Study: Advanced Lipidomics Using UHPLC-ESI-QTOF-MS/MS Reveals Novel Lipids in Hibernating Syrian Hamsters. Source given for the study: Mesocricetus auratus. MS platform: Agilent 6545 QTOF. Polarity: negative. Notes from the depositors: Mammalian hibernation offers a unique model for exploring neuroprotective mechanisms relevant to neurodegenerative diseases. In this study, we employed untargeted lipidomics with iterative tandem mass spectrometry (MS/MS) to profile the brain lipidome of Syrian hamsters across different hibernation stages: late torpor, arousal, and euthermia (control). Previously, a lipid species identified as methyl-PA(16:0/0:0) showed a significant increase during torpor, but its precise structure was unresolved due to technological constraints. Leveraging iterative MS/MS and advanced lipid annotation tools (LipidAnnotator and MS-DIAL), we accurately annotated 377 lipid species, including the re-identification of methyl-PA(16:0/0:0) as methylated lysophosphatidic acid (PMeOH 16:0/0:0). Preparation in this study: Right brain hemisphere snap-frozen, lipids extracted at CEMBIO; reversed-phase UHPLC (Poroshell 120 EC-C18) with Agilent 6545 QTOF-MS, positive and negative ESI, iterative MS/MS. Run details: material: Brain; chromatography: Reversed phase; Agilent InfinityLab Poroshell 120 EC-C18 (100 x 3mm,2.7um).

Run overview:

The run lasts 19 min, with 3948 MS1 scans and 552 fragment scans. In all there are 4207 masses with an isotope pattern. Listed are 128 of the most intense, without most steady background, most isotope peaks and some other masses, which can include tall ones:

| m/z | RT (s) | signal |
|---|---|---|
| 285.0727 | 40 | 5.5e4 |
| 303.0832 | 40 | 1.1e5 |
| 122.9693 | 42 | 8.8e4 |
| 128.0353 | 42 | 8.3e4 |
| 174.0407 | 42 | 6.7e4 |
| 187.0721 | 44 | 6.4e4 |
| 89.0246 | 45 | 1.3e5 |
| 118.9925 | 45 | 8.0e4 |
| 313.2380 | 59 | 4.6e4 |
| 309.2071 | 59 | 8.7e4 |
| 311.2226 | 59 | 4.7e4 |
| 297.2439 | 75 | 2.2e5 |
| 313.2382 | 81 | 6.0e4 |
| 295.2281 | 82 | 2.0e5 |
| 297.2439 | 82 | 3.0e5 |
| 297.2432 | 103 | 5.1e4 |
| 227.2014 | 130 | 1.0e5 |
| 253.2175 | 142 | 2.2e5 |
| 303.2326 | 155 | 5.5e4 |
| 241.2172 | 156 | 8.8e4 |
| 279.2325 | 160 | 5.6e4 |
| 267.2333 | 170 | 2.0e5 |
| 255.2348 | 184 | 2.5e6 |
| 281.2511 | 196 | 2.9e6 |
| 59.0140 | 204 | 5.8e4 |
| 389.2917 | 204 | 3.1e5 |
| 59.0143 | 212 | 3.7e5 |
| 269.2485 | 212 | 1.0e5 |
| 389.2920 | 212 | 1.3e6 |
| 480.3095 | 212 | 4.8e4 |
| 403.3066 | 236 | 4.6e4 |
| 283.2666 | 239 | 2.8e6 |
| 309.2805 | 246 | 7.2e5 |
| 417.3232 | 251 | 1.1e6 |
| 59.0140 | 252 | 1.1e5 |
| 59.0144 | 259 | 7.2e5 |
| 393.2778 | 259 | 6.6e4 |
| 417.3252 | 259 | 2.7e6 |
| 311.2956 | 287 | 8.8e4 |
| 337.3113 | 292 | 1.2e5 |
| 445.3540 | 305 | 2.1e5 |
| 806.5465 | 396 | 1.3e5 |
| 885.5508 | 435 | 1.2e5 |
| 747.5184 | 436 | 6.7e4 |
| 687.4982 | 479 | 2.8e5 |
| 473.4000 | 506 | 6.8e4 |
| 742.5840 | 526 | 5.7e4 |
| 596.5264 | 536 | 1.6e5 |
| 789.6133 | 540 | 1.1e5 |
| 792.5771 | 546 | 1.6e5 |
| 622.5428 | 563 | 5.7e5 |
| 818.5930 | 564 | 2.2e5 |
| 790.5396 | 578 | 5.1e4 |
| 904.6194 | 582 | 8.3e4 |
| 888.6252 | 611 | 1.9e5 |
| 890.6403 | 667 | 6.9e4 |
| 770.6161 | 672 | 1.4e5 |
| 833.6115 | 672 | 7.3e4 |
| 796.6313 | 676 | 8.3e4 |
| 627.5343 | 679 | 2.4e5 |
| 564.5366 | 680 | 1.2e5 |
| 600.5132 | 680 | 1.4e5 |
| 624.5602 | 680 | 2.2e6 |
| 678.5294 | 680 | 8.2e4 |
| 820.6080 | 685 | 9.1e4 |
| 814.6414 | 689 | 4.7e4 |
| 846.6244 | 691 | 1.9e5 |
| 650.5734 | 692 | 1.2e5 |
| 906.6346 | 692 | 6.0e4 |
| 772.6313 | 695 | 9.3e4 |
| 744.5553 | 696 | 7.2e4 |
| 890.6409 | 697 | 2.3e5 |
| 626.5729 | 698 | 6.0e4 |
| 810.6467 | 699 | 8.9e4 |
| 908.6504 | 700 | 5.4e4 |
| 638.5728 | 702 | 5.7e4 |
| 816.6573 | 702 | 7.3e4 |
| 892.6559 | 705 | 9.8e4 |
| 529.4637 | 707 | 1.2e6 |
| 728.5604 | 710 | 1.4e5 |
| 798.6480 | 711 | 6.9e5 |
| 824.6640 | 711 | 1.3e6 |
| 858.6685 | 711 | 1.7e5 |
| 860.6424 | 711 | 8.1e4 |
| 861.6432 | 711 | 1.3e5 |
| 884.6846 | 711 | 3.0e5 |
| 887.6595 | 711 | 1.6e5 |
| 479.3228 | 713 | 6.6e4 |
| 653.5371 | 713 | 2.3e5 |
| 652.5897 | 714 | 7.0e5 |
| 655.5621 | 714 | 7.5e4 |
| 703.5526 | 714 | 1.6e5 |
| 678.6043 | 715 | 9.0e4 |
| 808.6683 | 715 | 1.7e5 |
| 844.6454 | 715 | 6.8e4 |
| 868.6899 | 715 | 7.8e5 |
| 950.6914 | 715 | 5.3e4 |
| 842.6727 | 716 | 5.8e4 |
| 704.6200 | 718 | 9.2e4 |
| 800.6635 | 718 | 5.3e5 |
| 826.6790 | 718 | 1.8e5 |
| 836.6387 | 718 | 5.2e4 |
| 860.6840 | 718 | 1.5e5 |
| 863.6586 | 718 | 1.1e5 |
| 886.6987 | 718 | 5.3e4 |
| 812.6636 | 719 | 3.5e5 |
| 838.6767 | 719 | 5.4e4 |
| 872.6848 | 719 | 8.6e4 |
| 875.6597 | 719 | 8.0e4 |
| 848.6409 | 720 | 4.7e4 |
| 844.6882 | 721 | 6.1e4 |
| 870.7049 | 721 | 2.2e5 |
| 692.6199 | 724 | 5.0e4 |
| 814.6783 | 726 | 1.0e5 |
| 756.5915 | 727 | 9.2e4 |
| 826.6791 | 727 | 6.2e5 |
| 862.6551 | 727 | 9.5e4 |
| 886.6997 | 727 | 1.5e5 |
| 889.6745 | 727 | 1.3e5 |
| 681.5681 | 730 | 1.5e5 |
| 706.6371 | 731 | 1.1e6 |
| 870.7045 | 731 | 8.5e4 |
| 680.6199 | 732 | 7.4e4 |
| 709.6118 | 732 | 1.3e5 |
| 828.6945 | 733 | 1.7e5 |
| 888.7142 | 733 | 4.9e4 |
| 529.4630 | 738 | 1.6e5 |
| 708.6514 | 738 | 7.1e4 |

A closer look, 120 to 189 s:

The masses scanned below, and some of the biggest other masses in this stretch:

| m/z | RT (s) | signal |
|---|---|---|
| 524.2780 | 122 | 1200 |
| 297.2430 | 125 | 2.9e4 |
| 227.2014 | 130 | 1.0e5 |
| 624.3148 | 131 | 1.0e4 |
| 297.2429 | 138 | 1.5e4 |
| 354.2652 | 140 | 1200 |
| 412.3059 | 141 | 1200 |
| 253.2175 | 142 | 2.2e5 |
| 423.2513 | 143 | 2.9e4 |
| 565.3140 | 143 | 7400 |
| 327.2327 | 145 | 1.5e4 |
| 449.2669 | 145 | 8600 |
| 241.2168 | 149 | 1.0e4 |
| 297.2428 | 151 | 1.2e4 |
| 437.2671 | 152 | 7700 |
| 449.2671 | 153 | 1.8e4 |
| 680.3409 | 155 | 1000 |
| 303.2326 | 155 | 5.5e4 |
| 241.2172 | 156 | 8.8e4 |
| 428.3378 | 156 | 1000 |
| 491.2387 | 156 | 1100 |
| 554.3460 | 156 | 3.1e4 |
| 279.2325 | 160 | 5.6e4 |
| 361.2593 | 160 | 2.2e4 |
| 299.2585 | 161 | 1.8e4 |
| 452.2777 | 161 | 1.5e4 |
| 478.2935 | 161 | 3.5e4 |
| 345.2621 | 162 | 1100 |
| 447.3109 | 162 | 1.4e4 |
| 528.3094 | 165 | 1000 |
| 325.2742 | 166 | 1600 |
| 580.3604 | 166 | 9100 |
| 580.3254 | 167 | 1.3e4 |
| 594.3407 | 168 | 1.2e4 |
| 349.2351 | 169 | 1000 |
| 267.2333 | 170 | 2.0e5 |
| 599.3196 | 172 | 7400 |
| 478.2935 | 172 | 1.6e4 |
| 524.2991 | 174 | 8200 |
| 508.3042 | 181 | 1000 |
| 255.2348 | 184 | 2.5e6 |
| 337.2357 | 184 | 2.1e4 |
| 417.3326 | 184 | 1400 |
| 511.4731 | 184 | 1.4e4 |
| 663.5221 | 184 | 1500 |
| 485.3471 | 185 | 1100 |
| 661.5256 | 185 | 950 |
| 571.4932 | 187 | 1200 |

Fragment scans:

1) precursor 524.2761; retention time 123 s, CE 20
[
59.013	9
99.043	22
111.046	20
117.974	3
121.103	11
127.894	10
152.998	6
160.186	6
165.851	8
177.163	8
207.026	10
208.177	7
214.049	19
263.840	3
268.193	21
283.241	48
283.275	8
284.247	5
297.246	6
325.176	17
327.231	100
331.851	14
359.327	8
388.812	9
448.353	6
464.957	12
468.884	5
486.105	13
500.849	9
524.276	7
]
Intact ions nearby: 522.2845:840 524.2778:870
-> Fragments are those of a lysophosphatidylethanolamine. Mass fits LPE 22:6, C27H44NO7P, as [M-H]-.

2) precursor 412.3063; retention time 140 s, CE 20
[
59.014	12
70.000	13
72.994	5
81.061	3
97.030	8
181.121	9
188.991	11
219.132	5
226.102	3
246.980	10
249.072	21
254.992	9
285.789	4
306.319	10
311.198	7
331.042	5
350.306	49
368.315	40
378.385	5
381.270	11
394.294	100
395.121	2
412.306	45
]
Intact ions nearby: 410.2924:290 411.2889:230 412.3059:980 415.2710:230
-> Mass differences fit H2O to 394.294, CO2 to 368.315. Best ion formula, uncertain: C23H42NO5-. (p = 0.69)

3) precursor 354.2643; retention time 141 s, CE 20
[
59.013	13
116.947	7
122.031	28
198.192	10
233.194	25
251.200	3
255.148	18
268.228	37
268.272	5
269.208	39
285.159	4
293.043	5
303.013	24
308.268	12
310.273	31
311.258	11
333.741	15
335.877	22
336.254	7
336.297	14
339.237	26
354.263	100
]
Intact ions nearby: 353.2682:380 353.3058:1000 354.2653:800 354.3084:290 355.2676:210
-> Mass differences fit H2O to 336.254, HNCO to 311.258, CO2 to 310.273. Formula: undetermined. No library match.

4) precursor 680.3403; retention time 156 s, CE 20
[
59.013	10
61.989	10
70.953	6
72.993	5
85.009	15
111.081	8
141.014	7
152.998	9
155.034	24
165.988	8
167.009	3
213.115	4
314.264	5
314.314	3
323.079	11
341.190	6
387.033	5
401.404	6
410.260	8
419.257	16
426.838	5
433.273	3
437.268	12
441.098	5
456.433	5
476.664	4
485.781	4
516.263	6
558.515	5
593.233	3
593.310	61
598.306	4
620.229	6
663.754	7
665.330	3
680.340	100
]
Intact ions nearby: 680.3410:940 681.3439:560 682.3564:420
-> Formula: undetermined. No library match.

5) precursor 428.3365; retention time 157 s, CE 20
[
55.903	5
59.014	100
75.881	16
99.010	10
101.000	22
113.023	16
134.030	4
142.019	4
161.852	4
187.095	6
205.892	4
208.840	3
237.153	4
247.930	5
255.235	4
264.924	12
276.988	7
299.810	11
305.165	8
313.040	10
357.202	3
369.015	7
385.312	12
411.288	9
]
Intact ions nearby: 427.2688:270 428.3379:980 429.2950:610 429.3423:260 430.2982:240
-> Formula: undetermined. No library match.

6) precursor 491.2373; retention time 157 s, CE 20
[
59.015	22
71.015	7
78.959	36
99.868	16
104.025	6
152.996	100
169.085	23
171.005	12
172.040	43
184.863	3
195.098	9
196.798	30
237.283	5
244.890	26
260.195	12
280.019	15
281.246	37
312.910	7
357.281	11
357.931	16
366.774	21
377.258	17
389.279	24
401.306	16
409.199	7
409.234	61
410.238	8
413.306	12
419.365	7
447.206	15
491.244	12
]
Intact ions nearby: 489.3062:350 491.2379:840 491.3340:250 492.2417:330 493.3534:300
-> Formula: undetermined. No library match.

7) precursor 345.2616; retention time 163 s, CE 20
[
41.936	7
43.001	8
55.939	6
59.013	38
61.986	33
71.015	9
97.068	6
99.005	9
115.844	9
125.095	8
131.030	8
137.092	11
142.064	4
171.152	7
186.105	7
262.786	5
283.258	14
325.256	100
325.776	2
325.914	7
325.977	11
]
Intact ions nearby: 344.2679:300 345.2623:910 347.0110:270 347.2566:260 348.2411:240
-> Mass differences fit HF to 325.256. Formula: undetermined. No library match.

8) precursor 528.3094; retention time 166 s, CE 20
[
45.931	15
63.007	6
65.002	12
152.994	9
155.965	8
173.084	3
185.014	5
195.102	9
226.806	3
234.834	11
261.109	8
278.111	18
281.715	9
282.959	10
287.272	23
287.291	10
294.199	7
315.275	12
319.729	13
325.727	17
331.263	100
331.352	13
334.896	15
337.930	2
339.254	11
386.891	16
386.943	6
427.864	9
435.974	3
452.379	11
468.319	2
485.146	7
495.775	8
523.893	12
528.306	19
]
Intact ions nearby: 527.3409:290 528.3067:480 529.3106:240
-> Best ion formula, uncertain: C27H47NO7P-. (p = 0.57)

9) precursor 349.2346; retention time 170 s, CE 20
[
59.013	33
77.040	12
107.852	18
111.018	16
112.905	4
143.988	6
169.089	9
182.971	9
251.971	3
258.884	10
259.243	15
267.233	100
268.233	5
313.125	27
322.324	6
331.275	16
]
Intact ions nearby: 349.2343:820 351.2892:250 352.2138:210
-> Formula candidates: C21H33O4- 0.09. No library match.

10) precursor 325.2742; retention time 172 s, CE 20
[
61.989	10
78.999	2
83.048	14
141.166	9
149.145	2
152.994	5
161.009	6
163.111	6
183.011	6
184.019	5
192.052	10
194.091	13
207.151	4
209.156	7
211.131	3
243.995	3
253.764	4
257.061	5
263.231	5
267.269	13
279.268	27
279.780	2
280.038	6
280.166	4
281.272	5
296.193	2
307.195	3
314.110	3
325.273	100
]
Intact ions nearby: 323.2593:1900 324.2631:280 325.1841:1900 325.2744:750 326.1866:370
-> Mass differences fit CH2O2 to 279.268. Best ion formula, uncertain: C20H37O3-. The spectrum may be mixed.

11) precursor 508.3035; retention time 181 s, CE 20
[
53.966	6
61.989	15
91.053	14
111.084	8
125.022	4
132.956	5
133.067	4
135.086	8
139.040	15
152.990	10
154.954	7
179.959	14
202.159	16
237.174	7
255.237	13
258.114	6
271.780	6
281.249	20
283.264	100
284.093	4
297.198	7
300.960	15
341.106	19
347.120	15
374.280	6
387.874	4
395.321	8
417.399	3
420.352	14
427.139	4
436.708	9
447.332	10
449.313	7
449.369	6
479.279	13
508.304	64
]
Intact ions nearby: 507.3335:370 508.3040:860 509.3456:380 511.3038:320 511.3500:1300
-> Best ion formula, uncertain: C24H47NO8P-. (p = 0.54)

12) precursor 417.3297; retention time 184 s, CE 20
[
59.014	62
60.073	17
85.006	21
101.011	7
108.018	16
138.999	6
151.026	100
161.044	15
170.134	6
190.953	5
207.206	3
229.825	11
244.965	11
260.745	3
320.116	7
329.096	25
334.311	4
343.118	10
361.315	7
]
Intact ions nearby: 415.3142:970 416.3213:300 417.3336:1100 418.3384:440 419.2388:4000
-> Formula: undetermined. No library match.

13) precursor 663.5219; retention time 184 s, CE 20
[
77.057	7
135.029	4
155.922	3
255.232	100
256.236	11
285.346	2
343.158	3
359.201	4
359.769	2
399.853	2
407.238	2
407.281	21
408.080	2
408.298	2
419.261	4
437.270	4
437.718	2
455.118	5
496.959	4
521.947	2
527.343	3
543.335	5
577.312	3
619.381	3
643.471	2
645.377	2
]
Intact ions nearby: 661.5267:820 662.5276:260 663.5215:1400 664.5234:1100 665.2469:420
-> Best ion formula, uncertain: C40H71O7-. (p = 0.57)

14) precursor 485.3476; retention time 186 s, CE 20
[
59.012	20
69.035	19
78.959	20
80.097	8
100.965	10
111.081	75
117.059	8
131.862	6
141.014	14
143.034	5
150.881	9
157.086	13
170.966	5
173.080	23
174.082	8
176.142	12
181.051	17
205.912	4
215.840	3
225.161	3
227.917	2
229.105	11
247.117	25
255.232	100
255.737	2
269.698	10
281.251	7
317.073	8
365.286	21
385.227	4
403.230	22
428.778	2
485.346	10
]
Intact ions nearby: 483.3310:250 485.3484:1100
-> Formula candidates: C27H49O7- 0.75. Top candidate: [M-H]- of C27H50O7. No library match.

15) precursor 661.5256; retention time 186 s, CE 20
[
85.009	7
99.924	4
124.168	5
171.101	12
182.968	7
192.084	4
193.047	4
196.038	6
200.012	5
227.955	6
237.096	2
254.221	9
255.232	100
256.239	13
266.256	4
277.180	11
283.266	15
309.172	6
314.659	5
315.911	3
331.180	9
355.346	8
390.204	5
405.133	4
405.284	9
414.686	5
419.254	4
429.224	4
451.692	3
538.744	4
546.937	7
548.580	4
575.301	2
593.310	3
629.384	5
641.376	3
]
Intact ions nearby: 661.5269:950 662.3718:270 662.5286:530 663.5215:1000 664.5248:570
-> Formula candidates: C36H74N2O6P- 0.09. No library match.

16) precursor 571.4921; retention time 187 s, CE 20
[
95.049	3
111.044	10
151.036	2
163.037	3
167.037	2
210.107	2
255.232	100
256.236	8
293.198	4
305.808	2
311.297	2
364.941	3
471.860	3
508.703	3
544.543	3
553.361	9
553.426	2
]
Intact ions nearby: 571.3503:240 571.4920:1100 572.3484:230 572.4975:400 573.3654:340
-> Best ion formula, uncertain: C34H67O6-. (p = 0.57)

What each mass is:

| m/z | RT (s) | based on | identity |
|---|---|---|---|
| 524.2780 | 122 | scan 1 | LPE 22:6, C27H44NO7P [M-H]- |
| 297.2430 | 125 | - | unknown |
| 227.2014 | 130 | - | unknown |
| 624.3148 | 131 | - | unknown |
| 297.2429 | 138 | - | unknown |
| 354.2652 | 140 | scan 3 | unknown |
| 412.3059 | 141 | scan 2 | tentatively C23H42NO5- |
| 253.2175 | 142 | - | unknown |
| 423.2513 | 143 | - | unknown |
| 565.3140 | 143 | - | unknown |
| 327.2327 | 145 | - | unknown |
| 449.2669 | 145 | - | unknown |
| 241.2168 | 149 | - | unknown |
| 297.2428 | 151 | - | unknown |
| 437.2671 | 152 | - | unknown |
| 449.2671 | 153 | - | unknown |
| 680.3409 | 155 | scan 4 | unknown |
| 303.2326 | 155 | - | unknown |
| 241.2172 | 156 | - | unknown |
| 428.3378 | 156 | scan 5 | unknown |
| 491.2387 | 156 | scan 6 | unknown |
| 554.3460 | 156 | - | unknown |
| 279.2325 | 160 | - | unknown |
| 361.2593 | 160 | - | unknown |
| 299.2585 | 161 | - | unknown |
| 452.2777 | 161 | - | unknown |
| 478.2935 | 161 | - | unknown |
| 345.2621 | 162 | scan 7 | unknown |
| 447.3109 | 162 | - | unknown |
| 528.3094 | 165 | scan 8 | tentatively C27H47NO7P- |
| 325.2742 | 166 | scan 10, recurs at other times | tentatively C20H37O3- (the spectrum may be mixed) (perhaps background, or a peak's tail) |
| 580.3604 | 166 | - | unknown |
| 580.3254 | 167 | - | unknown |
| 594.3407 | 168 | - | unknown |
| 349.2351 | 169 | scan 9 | unknown |
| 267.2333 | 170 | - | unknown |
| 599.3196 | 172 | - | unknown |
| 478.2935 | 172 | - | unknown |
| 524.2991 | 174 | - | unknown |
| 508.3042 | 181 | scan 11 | tentatively C24H47NO8P- |
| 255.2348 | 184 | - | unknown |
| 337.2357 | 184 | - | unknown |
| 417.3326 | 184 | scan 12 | unknown |
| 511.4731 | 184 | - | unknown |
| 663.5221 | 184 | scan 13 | tentatively C40H71O7- |
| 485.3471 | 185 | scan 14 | unknown |
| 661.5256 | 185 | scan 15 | unknown |
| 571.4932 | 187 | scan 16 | tentatively C34H67O6- |